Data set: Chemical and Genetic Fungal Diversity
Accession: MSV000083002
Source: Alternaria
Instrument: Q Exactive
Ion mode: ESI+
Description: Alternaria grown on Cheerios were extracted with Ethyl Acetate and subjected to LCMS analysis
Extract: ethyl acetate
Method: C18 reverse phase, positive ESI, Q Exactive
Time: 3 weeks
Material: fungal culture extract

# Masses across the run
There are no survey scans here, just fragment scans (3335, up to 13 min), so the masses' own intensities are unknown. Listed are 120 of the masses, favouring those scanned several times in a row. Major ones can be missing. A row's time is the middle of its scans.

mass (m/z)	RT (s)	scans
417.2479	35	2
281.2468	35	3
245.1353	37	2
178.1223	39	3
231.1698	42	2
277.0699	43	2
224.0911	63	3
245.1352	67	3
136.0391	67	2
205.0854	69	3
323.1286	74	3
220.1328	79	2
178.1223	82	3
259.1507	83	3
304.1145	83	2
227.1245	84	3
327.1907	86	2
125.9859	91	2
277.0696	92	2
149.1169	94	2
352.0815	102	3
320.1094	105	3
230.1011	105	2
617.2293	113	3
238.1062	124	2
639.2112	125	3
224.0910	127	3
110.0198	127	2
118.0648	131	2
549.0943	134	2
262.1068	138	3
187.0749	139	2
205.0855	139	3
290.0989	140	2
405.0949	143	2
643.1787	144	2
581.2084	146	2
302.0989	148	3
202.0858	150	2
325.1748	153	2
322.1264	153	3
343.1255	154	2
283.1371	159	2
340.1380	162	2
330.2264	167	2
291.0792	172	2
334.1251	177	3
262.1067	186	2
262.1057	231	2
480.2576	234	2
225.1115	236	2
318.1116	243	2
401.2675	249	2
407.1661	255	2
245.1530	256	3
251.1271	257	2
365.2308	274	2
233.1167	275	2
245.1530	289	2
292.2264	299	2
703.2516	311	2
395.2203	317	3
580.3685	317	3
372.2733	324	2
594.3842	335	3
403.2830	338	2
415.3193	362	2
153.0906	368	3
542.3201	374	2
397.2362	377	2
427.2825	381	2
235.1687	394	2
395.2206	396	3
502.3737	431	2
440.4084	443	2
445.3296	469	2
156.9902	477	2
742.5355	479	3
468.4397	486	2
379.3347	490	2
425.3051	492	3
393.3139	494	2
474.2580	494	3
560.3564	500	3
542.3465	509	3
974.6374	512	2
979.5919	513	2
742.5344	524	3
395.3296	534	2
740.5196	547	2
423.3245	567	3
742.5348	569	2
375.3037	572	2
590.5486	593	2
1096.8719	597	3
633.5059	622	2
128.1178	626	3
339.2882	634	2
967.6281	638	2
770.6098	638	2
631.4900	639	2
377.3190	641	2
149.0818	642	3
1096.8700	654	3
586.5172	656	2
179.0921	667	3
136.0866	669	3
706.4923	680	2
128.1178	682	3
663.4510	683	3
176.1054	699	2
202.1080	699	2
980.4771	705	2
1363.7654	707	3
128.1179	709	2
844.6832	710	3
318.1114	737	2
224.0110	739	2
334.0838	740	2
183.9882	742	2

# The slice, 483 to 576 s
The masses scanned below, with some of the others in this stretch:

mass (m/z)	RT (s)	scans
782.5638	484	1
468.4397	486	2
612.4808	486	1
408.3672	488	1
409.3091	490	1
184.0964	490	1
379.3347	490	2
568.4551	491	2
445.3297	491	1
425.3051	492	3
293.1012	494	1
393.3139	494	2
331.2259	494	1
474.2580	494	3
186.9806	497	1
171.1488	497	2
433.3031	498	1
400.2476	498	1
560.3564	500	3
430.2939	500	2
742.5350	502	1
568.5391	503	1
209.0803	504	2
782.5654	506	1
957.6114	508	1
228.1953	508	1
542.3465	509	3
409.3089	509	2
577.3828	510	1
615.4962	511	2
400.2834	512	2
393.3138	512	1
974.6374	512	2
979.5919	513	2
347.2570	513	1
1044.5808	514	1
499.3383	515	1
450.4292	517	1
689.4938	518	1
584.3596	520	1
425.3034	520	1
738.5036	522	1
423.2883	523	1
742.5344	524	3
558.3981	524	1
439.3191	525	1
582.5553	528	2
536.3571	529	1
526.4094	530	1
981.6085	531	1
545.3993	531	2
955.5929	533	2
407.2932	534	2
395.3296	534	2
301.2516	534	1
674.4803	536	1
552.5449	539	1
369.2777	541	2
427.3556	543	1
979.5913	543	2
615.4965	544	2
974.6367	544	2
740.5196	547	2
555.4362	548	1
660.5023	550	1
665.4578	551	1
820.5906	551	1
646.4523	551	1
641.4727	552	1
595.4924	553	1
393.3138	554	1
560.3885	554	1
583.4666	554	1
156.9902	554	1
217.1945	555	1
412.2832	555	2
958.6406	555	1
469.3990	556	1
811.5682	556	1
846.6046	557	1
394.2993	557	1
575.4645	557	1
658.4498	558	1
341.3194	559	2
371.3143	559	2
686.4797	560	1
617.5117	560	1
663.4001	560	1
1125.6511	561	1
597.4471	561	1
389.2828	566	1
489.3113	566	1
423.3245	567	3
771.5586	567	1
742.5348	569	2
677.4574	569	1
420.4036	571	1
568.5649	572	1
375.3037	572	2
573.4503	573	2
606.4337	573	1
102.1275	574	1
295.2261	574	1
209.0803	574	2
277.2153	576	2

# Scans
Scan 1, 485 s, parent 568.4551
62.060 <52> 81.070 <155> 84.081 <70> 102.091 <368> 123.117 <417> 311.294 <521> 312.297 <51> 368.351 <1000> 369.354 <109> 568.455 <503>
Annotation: Ion formula C33H62NO6+; adduct and structure open. Likely class: Fatty Acyls.
Peak assignments: m/z 62.060 C2H8NO+; m/z 81.070 C6H9+; m/z 84.081 C5H10N+; m/z 102.091 C5H12NO+; m/z 123.117 C9H15+; m/z 311.294 C20H39O2+; m/z 368.351 C23H46NO2+; m/z 568.455 C33H62NO6+ (precursor)

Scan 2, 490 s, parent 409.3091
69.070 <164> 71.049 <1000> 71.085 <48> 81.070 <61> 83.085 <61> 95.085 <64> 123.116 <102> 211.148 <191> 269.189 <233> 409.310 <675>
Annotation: Ion formula C28H41O2+; adduct and structure open. Possibly formed in the source.
Peak assignments: m/z 69.070 C5H9+; m/z 71.049 C4H7O+; m/z 71.085 C5H11+; m/z 81.070 C6H9+; m/z 83.085 C6H11+; m/z 95.085 C7H11+; m/z 123.116 C9H15+; m/z 211.148 C16H19+; m/z 269.189 C19H25O+; m/z 409.310 C28H41O2+ (precursor)

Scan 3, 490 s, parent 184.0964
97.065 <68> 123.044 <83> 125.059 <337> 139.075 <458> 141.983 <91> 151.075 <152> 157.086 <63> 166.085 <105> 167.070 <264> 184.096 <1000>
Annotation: Ion formula C9H14NO3+; adduct and structure open.
Peak assignments: m/z 97.065 C6H9O+ loss of C3H5NO2; m/z 123.044 C7H7O2+ loss of C2H7NO; m/z 125.059 C7H9O2+ loss of C2H5NO; m/z 139.075 C8H11O2+ loss of CH3NO; m/z 157.086 C8H13O3+ loss of HCN; m/z 166.085 C9H12NO2+ loss of H2O; m/z 167.070 C9H11O3+ loss of NH3; m/z 184.096 C9H14NO3+ (precursor)

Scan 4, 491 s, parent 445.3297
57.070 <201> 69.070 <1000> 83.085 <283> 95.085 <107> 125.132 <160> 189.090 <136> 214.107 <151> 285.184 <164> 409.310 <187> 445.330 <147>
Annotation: Ion C28H45O4+, likely [M+H]+ of C28H44O4; structure open.
Ranked candidates for C28H44O4 [M+H]+: 3beta,5alpha,9alpha-trihydroxyergosta-7,22-dien-6-one, CC(C)C(C)C=CC(C)C1CCC2C3=CC(=O)C4(O)CC(O)CCC4(C)C3(O)CCC21C (32%); CC(C)C(C)C=CC(C)C1CCC2C1(C)CCC1C23OOC2(C=C3O)CC(O)CCC12C (7%); 5,9-Epidioxy-3-hydroxyergost-7-en-6-one, CC(C)C(C)CCC(C)C1CCC2C3=CC(=O)C45CC(O)CCC4(C)C3(CCC21C)OO5 (4%); CC(C)C(C)C=CC(C)C1CCC2C1(C)CCC1C23OOC2(CC(O)CCC12C)C1OC13 (3%); something else (54%)
Peak assignments: m/z 57.070 C4H9+; m/z 69.070 C5H9+; m/z 83.085 C6H11+; m/z 95.085 C7H11+; m/z 125.132 C9H17+; m/z 189.090 C12H13O2+; m/z 285.184 C19H25O2+; m/z 409.310 C28H41O2+ loss of 2 H2O; m/z 445.330 C28H45O4+ (precursor)

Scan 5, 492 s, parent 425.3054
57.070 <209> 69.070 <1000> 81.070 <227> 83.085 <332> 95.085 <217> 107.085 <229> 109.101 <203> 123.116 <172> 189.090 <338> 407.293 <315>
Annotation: Ion formula C28H41O3+; adduct and structure open.
Peak assignments: m/z 57.070 C4H9+; m/z 69.070 C5H9+; m/z 81.070 C6H9+; m/z 83.085 C6H11+; m/z 95.085 C7H11+; m/z 107.085 C8H11+; m/z 109.101 C8H13+; m/z 123.116 C9H15+; m/z 189.090 C12H13O2+; m/z 407.293 C28H39O2+ loss of H2O

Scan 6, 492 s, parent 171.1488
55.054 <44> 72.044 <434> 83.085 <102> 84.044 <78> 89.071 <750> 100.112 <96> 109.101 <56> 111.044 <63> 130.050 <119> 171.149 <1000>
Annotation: Ion C9H19N2O+, likely [M+H]+ of C9H18N2O; structure open.
Ranked candidates for C9H18N2O [M+H]+: 3-Cyclohexyl-1,1-dimethylurea, CN(C)C(=O)NC1CCCCC1 (14%); something else (86%)
Peak assignments: m/z 55.054 C4H7+; m/z 72.044 C3H6NO+ loss of C6H13N; m/z 83.085 C6H11+ loss of C3H8N2O; m/z 84.044 C4H6NO+ loss of C5H13N; m/z 89.071 C3H9N2O+ loss of C6H10; m/z 100.112 C6H14N+ loss of C3H5NO; m/z 109.101 C8H13+ loss of CH6N2O; m/z 171.149 C9H19N2O+ (precursor)

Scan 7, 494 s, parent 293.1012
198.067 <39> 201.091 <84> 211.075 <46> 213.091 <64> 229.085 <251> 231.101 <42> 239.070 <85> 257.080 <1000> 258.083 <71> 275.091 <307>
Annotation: Formula C15H16O6, ion [M+H]+. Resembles Altenuene (COc1cc(O)c2c(c1)C1=CC(O)C(O)CC1(C)OC2=O) but not peak for peak; possibly an isomer.
Peak assignments: m/z 201.091 C13H13O2+ loss of C2H4O4; m/z 211.075 C14H11O2+; m/z 213.091 C14H13O2+ loss of CH4O4; m/z 229.085 C14H13O3+ loss of CH2O2 + H2O; m/z 231.101 C14H15O3+ loss of CH2O3; m/z 239.070 C15H11O3+ loss of 3 H2O; m/z 257.080 C15H13O4+ loss of 2 H2O; m/z 275.091 C15H15O5+ loss of H2O

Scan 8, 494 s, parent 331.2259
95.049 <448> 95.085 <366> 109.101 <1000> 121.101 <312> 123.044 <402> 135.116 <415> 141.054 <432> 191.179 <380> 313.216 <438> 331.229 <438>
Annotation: Ion C21H31O3+, likely [M+H]+ of C21H30O3; structure open. Likely class: Prenol lipids.
Peak assignments: m/z 95.049 C6H7O+; m/z 95.085 C7H11+; m/z 109.101 C8H13+; m/z 121.101 C9H13+; m/z 123.044 C7H7O2+; m/z 135.116 C10H15+; m/z 141.054 C7H9O3+; m/z 191.179 C14H23+; m/z 313.216 C21H29O2+ loss of H2O; m/z 331.229 C21H31O3+ (precursor)

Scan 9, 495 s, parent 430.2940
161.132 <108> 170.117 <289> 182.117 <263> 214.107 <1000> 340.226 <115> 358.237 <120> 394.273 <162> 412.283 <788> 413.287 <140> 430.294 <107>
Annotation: Level 2: C26H39NO4 | [M+H]+ | CCC(C)c1c(O)c(C(=O)C2C3C(C)CC(C)CC3C=CC2C2(C)OC2C)c(O)n1C.
Peak assignments: m/z 161.132 C12H17+; m/z 170.117 C9H16NO2+; m/z 182.117 C10H16NO2+; m/z 214.107 C10H16NO4+; m/z 340.226 C22H30NO2+ loss of C4H10O2; m/z 358.237 C22H32NO3+ loss of C4H8O; m/z 394.273 C26H36NO2+ loss of 2 H2O; m/z 412.283 C26H38NO3+ loss of H2O; m/z 430.294 C26H40NO4+ (precursor)

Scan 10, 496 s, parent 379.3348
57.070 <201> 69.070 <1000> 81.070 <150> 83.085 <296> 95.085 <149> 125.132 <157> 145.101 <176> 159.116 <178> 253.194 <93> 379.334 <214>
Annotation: Ion formula C28H43+; adduct and structure open. Likely class: Steroids and steroid derivatives.
Ranked candidates: Ergosterol, CC(C)C(C)C=CC(C)C1CCC2C3=CC=C4CC(O)CCC4(C)C3CCC21C as [M+H-H2O]+ (26%); CC(C)C(C)C=CC(C)C1CCC2C3C(O)C=C4CC(O)CCC4(C)C3CCC12C as [M+H-2H2O]+ (8%); CC1=C(C=CC2=CCCC3(C)C2CCC3C(C)C=CC(C)C(C)C)CC(O)CC1 as [M+H-H2O]+ (4%); ergosta-7,22-diene-3beta,6beta-diol, CC(C)C(C)C=CC(C)C1CCC2C3=CC(O)C4CC(O)CCC4(C)C3CCC21C as [M+H-2H2O]+ (3%); something else (59%)
Peak assignments: m/z 57.070 C4H9+; m/z 69.070 C5H9+; m/z 81.070 C6H9+; m/z 83.085 C6H11+; m/z 95.085 C7H11+; m/z 125.132 C9H17+; m/z 145.101 C11H13+; m/z 159.116 C12H15+; m/z 253.194 C19H25+; m/z 379.334 C28H43+ (precursor)

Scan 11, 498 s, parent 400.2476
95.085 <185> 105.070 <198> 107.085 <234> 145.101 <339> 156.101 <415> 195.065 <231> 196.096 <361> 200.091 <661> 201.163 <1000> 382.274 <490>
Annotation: Ion C24H34NO4+, likely [M+H]+ of C24H33NO4; structure open.
Ranked candidates for C24H33NO4 [M+H]+: CC=CC=CC1C=CC2CC(C)CCC2C1(C)C(=O)C1C(=O)NC(C(C)O)C1=O (17%); CC=CC=CC1C=CC2CC(C)CCC2C1(C)C(=O)C1=C(O)C(CO)N(C)C1=O (in silico) (7%); something else (76%)
Peak assignments: m/z 95.085 C7H11+; m/z 105.070 C8H9+; m/z 107.085 C8H11+; m/z 145.101 C11H13+; m/z 156.101 C8H14NO2+; m/z 195.065 C10H11O4+; m/z 196.096 C10H14NO3+; m/z 200.091 C9H14NO4+; m/z 201.163 C15H21+

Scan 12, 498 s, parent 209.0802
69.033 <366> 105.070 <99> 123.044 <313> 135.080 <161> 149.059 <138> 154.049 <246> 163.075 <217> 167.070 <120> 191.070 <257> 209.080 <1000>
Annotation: The ion is best explained as C11H13O4+.
Peak assignments: m/z 69.033 C4H5O+; m/z 105.070 C8H9+; m/z 123.044 C7H7O2+ loss of C4H6O2; m/z 135.080 C9H11O+ loss of C2H2O3; m/z 149.059 C9H9O2+ loss of C2H4O2; m/z 163.075 C10H11O2+ loss of CH2O2; m/z 167.070 C9H11O3+ loss of C2H2O; m/z 191.070 C11H11O3+ loss of H2O; m/z 209.080 C11H13O4+ (precursor)

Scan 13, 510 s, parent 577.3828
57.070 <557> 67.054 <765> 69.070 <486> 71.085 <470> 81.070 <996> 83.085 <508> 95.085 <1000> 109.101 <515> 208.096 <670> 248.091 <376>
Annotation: Ion C32H53N2O7+, likely [M+NH4]+ of C32H49NO7; structure open.
Peak assignments: m/z 57.070 C4H9+; m/z 67.054 C5H7+; m/z 69.070 C5H9+; m/z 71.085 C5H11+; m/z 81.070 C6H9+; m/z 83.085 C6H11+; m/z 95.085 C7H11+; m/z 109.101 C8H13+; m/z 208.096 C11H14NO3+; m/z 248.091 C13H14NO4+

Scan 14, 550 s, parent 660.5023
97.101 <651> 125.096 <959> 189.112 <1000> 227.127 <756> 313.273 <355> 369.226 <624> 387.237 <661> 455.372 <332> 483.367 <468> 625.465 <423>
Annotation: Tentative composition C36H70NO9+.
Peak assignments: m/z 97.101 C7H13+; m/z 125.096 C8H13O+; m/z 189.112 C9H17O4+; m/z 227.127 C12H19O4+; m/z 313.273 C19H37O3+; m/z 387.237 C20H35O7+; m/z 455.372 C27H51O5+; m/z 483.367 C28H51O6+; m/z 625.465 C36H65O8+ loss of H2O + NH3

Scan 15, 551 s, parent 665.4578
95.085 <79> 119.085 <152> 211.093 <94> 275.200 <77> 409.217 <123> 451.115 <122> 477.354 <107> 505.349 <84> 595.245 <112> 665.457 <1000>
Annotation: Tentative composition C36H66NaO9+.
Peak assignments: m/z 95.085 C7H11+; m/z 119.085 C9H11+; m/z 211.093 C9H16NaO4+; m/z 275.200 C18H27O2+; m/z 409.217 C20H34NaO7+; m/z 477.354 C27H50NaO5+; m/z 505.349 C28H50NaO6+; m/z 665.457 C36H66NaO9+ (precursor)

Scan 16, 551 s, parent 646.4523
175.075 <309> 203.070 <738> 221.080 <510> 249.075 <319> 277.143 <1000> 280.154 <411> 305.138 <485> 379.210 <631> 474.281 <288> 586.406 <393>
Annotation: No formula scored well. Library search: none.

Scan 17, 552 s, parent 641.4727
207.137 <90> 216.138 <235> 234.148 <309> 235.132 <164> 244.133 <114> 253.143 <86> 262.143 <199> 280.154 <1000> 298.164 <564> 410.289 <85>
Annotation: Tentative composition C35H65N2O8+.
Peak assignments: m/z 207.137 C13H19O2+; m/z 216.138 C14H18NO+; m/z 234.148 C14H20NO2+; m/z 235.132 C14H19O3+; m/z 244.133 C15H18NO2+; m/z 253.143 C14H21O4+; m/z 262.143 C15H20NO3+; m/z 280.154 C15H22NO4+; m/z 298.164 C15H24NO5+; m/z 410.289 C23H40NO5+

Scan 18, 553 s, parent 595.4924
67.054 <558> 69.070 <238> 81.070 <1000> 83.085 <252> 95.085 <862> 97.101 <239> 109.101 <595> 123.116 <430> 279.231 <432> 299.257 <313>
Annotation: Ion C36H67O6+, likely [M+H]+ of C36H66O6; structure open.
Peak assignments: m/z 67.054 C5H7+; m/z 69.070 C5H9+; m/z 81.070 C6H9+; m/z 83.085 C6H11+; m/z 95.085 C7H11+; m/z 97.101 C7H13+; m/z 109.101 C8H13+; m/z 123.116 C9H15+; m/z 279.231 C18H31O2+; m/z 299.257 C18H35O3+

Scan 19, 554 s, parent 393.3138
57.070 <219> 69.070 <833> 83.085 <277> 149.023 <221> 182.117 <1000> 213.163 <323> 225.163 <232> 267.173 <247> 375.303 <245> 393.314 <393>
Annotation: Ion formula C28H41O+; adduct and structure open. Likely class: Steroids and steroid derivatives.
Peak assignments: m/z 57.070 C4H9+; m/z 69.070 C5H9+; m/z 83.085 C6H11+; m/z 213.163 C16H21+; m/z 225.163 C17H21+; m/z 267.173 C19H23O+; m/z 375.303 C28H39+ loss of H2O; m/z 393.314 C28H41O+ (precursor)

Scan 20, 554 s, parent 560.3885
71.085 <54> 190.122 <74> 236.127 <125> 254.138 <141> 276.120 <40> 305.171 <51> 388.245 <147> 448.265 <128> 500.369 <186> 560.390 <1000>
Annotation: Ion C31H55NNaO6+, likely [M+Na]+ of C31H55NO6; structure open. This scan alone may not settle the call.
Peak assignments: m/z 71.085 C5H11+; m/z 190.122 C12H16NO+; m/z 236.127 C13H18NO3+; m/z 254.138 C13H20NO4+; m/z 276.120 C13H19NNaO4+; m/z 305.171 C16H26NaO4+; m/z 388.245 C21H35NNaO4+; m/z 448.265 C23H39NNaO6+; m/z 500.369 C29H51NNaO4+ loss of C2H4O2; m/z 560.390 C31H55NNaO6+ (precursor)

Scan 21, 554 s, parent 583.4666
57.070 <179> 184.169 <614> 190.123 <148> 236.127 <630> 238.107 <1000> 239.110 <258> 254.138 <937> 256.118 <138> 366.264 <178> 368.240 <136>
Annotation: Small ions: 57.070 C4H9+. No formula scored well. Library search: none.

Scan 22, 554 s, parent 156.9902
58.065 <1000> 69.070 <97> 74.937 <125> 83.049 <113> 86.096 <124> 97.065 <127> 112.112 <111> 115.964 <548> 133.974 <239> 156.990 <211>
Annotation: No formula scored well. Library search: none.

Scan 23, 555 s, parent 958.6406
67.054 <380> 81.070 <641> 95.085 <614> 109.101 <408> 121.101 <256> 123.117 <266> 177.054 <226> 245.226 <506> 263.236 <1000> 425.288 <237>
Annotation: Small ions: 123.117 C9H15+, 121.101 C9H13+, 109.101 C8H13+, 95.085 C7H11+, 81.070 C6H9+, 67.054 C5H7+. No formula scored well. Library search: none.

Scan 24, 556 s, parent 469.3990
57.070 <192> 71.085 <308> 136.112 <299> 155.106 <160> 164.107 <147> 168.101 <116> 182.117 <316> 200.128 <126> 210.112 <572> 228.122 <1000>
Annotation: Ranked ion formulas (unconfirmed): C27H53N2O4+, score 0.78. Top candidate: [M+H]+ of C27H52N2O4. Assuming C27H53N2O4+: assigned ions: 228.122 C11H18NO4+, 210.112 C11H16NO3+, 200.128 C10H18NO3+, 182.117 C10H16NO2+, 168.101 C9H14NO2+, 164.107 C10H14NO+, 155.106 C9H15O2+, 136.112 C9H14N+, 71.085 C5H11+, 57.070 C4H9+. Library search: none.

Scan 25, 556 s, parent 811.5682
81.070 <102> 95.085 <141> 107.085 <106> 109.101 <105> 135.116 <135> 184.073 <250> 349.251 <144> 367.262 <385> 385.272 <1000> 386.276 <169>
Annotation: Small ions: 135.116 C10H15+, 109.101 C8H13+, 107.085 C8H11+, 95.085 C7H11+, 81.070 C6H9+. No formula scored well. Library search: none.

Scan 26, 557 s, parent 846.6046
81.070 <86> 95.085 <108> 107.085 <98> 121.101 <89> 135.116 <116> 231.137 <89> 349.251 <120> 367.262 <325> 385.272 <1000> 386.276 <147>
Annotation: Small ions: 135.116 C10H15+, 121.101 C9H13+, 107.085 C8H11+, 95.085 C7H11+, 81.070 C6H9+. No formula scored well. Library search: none.

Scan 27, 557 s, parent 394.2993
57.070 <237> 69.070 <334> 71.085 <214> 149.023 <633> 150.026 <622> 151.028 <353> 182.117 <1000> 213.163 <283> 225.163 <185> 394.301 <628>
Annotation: Small ions: 71.085 C5H11+, 69.070 C5H9+, 57.070 C4H9+. No formula scored well. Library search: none.

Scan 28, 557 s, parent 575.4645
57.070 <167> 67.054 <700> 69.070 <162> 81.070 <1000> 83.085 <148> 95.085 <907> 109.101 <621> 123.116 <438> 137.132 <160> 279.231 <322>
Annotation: Tentative composition C36H63O5+.
Peak assignments: m/z 57.070 C4H9+; m/z 67.054 C5H7+; m/z 69.070 C5H9+; m/z 81.070 C6H9+; m/z 83.085 C6H11+; m/z 95.085 C7H11+; m/z 109.101 C8H13+; m/z 123.116 C9H15+; m/z 137.132 C10H17+; m/z 279.231 C18H31O2+

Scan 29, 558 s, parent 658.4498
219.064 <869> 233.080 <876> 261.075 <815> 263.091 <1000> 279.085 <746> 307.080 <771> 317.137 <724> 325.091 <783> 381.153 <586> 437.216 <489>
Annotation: Tentative composition C35H64NO10+.
Peak assignments: m/z 219.064 C12H11O4+; m/z 233.080 C13H13O4+; m/z 261.075 C14H13O5+; m/z 263.091 C14H15O5+; m/z 279.085 C14H15O6+; m/z 307.080 C15H15O7+; m/z 317.137 C18H21O5+; m/z 325.091 C15H17O8+

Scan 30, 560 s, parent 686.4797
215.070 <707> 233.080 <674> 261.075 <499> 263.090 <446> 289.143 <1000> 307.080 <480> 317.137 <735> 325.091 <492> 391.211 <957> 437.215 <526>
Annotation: No formula scored well. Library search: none.

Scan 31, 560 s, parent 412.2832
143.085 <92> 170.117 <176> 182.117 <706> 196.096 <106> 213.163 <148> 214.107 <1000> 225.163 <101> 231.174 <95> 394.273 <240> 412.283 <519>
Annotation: Ion formula C26H38NO3+; adduct and structure open. Likely class: Prenol lipids.
Peak assignments: m/z 143.085 C11H11+; m/z 170.117 C9H16NO2+; m/z 182.117 C10H16NO2+; m/z 196.096 C10H14NO3+; m/z 213.163 C16H21+; m/z 225.163 C17H21+; m/z 231.174 C16H23O+; m/z 394.273 C26H36NO2+ loss of H2O; m/z 412.283 C26H38NO3+ (precursor)

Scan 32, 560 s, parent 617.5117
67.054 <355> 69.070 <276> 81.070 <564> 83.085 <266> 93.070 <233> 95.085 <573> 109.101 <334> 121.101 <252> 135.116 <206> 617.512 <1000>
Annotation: Tentative composition C39H69O5+.
Peak assignments: m/z 67.054 C5H7+; m/z 69.070 C5H9+; m/z 81.070 C6H9+; m/z 83.085 C6H11+; m/z 93.070 C7H9+; m/z 95.085 C7H11+; m/z 109.101 C8H13+; m/z 121.101 C9H13+; m/z 135.116 C10H15+; m/z 617.512 C39H69O5+ (precursor)

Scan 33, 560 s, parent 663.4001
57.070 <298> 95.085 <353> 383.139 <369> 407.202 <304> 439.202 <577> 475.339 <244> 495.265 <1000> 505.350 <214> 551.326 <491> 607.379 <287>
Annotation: Tentative composition C42H56NaO5+. The call may need more than this one scan.
Ranked candidates for C42H56O5 [M+Na]+: Crassostreaxanthin A acetate, CC(=O)CC1CC(C)C(C)(CC(=O)C(C)=CC=CC(C)=CC=CC=C(C)C=CC=C(C)C#CC2=C(C)CC(OC(C)=O)CC2(C)C)O1 (18%); something else (82%)
Peak assignments: m/z 57.070 C4H9+; m/z 95.085 C7H11+; m/z 475.339 C27H48NaO5+

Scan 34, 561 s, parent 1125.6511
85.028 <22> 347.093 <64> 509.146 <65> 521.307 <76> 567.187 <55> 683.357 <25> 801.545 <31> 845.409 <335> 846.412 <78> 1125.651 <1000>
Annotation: Small ions: 85.028 C4H5O2+. No formula scored well. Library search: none.

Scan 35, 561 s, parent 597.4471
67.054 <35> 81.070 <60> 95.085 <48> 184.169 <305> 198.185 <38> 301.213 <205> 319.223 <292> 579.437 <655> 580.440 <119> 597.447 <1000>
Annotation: Tentative composition C36H62NaO5+.
Ranked candidates for C36H62O5 [M+Na]+: CCC=CCC=CCC(O)CCCCCCCCC(=O)OC(CC=CCC=CCC)CCCCCCCCC(=O)O (9%); CCCCCC1OC1CC=CCCCCCCCC(=O)OC(=O)CCCCCCCC=CCC1OC1CCCCC (in silico) (7%); CCC=CCCC(O)CC=CCCCCCCCC(=O)OC(CC=CCCCCCCCC(=O)O)CCC=CCC (3%); something else (81%)
Peak assignments: m/z 67.054 C5H7+; m/z 81.070 C6H9+; m/z 95.085 C7H11+; m/z 301.213 C18H30NaO2+; m/z 319.223 C18H32NaO3+; m/z 579.437 C36H60NaO4+ loss of H2O; m/z 597.447 C36H62NaO5+ (precursor)

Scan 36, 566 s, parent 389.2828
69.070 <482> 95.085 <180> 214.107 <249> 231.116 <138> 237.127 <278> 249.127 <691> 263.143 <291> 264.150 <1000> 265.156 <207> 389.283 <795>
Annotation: Tentative composition C28H37O+. This ion alone may not settle the call.
Peak assignments: m/z 69.070 C5H9+; m/z 95.085 C7H11+; m/z 231.116 C18H15+; m/z 237.127 C17H17O+; m/z 249.127 C18H17O+; m/z 263.143 C19H19O+; m/z 264.150 C19H20O+•; m/z 389.283 C28H37O+ (precursor)

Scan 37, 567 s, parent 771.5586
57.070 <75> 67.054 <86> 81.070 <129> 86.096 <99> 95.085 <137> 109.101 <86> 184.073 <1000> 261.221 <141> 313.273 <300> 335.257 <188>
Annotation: Small ions: 109.101 C8H13+, 95.085 C7H11+, 86.096 C5H12N+, 81.070 C6H9+, 67.054 C5H7+, 57.070 C4H9+. No formula scored well. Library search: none.

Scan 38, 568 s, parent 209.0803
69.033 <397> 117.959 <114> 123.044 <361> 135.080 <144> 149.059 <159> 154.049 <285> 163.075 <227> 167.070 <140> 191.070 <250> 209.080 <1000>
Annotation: Neutral losses: H2O to 191.070, CH2O2 to 163.075, C2H4O2 to 149.059, C2H2O3 to 135.080. Small ions: 154.049 C7H8NO3+, 135.080 C9H11O+, 123.044 C7H7O2+, 69.033 C4H5O+. No formula scored well. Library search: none.

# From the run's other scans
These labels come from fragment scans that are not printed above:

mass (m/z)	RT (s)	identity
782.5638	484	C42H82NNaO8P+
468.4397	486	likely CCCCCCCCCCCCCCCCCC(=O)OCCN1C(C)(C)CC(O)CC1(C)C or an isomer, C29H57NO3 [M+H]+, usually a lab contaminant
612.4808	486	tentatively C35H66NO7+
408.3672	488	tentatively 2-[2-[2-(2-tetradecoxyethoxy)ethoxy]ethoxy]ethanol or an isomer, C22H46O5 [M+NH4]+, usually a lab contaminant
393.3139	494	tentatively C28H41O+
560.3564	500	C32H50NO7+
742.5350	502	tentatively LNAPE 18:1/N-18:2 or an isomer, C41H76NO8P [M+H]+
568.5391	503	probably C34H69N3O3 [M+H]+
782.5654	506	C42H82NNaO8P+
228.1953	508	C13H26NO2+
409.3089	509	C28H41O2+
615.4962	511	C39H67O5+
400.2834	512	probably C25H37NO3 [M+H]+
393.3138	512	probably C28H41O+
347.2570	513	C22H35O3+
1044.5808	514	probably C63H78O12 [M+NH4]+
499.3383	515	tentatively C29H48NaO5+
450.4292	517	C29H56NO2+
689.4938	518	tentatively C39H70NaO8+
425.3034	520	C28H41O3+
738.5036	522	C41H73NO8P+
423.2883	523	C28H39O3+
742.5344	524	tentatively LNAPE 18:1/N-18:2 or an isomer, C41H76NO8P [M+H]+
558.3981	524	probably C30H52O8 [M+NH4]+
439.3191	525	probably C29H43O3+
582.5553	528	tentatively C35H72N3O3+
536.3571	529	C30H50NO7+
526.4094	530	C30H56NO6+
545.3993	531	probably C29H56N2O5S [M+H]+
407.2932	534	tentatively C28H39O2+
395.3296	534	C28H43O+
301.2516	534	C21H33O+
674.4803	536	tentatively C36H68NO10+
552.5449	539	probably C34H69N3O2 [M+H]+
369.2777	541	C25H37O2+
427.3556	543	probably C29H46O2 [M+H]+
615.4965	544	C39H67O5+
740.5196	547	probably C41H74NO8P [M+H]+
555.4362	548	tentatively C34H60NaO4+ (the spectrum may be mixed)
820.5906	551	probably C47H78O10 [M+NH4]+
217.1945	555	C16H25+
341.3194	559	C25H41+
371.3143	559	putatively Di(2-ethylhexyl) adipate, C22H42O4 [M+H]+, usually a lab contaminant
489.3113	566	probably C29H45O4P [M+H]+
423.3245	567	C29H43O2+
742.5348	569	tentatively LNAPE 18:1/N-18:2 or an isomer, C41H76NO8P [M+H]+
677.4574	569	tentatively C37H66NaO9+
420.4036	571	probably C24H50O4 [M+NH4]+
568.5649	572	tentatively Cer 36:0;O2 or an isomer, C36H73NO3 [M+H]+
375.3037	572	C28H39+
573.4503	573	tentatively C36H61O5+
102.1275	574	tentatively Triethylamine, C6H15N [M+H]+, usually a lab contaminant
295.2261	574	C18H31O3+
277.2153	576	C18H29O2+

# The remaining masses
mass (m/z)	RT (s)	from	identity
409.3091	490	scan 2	C28H41O2+
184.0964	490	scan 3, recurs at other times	C9H14NO3+ (perhaps background, or a peak's tail)
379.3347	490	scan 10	C28H43+
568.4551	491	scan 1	C33H62NO6+
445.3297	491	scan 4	probably C28H44O4 [M+H]+
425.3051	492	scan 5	C28H41O3+
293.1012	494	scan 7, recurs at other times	tentatively Altenuene or an isomer, C15H16O6 [M+H]+ (perhaps background, or a peak's tail)
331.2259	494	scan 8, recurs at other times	probably C21H30O3 [M+H]+ (perhaps background, or a peak's tail)
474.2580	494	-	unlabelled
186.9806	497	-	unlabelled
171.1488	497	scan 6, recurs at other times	probably C9H18N2O [M+H]+ (perhaps background, or a peak's tail)
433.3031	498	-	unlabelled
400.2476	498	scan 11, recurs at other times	probably C24H33NO4 [M+H]+ (perhaps background, or a peak's tail)
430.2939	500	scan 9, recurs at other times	putatively CCC(C)c1c(O)c(C(=O)C2C3C(C)CC(C)CC3C=CC2C2(C)OC2C)c(O)n1C, C26H39NO4 [M+H]+ (perhaps background, or a peak's tail)
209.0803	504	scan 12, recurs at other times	C11H13O4+ (perhaps background, or a peak's tail)
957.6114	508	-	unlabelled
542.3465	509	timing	probably [M+H-H2O]+ of the molecule that gives 577.3828 (C32H49NO7)
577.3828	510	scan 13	probably C32H49NO7 [M+NH4]+
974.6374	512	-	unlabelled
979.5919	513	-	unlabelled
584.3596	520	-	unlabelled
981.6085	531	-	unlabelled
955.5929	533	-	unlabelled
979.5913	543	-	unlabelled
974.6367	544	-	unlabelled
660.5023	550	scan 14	tentatively C36H70NO9+
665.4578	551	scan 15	tentatively C36H66NaO9+
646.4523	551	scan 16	unlabelled
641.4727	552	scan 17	tentatively C35H65N2O8+
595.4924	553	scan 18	probably C36H66O6 [M+H]+
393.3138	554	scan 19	C28H41O+
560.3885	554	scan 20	probably C31H55NO6 [M+Na]+
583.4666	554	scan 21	unlabelled
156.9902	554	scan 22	unlabelled
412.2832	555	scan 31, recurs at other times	C26H38NO3+ (perhaps background, or a peak's tail)
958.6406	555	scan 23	unlabelled
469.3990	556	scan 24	unlabelled
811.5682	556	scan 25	unlabelled
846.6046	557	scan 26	unlabelled
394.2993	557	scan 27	unlabelled
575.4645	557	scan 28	tentatively C36H63O5+
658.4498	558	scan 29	tentatively C35H64NO10+
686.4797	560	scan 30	unlabelled
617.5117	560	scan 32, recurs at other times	tentatively C39H69O5+ (perhaps background, or a peak's tail)
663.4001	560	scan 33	tentatively C42H56NaO5+
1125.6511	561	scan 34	unlabelled
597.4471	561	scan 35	tentatively C36H62NaO5+
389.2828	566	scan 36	tentatively C28H37O+
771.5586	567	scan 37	unlabelled
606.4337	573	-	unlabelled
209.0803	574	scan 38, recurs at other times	unlabelled (perhaps background, or a peak's tail)

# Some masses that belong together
- At 510 s, 2 masses probably come from one molecule, C32H49NO7: 577.3828 [M+NH4]+ and 542.3465 [M+H-H2O]+.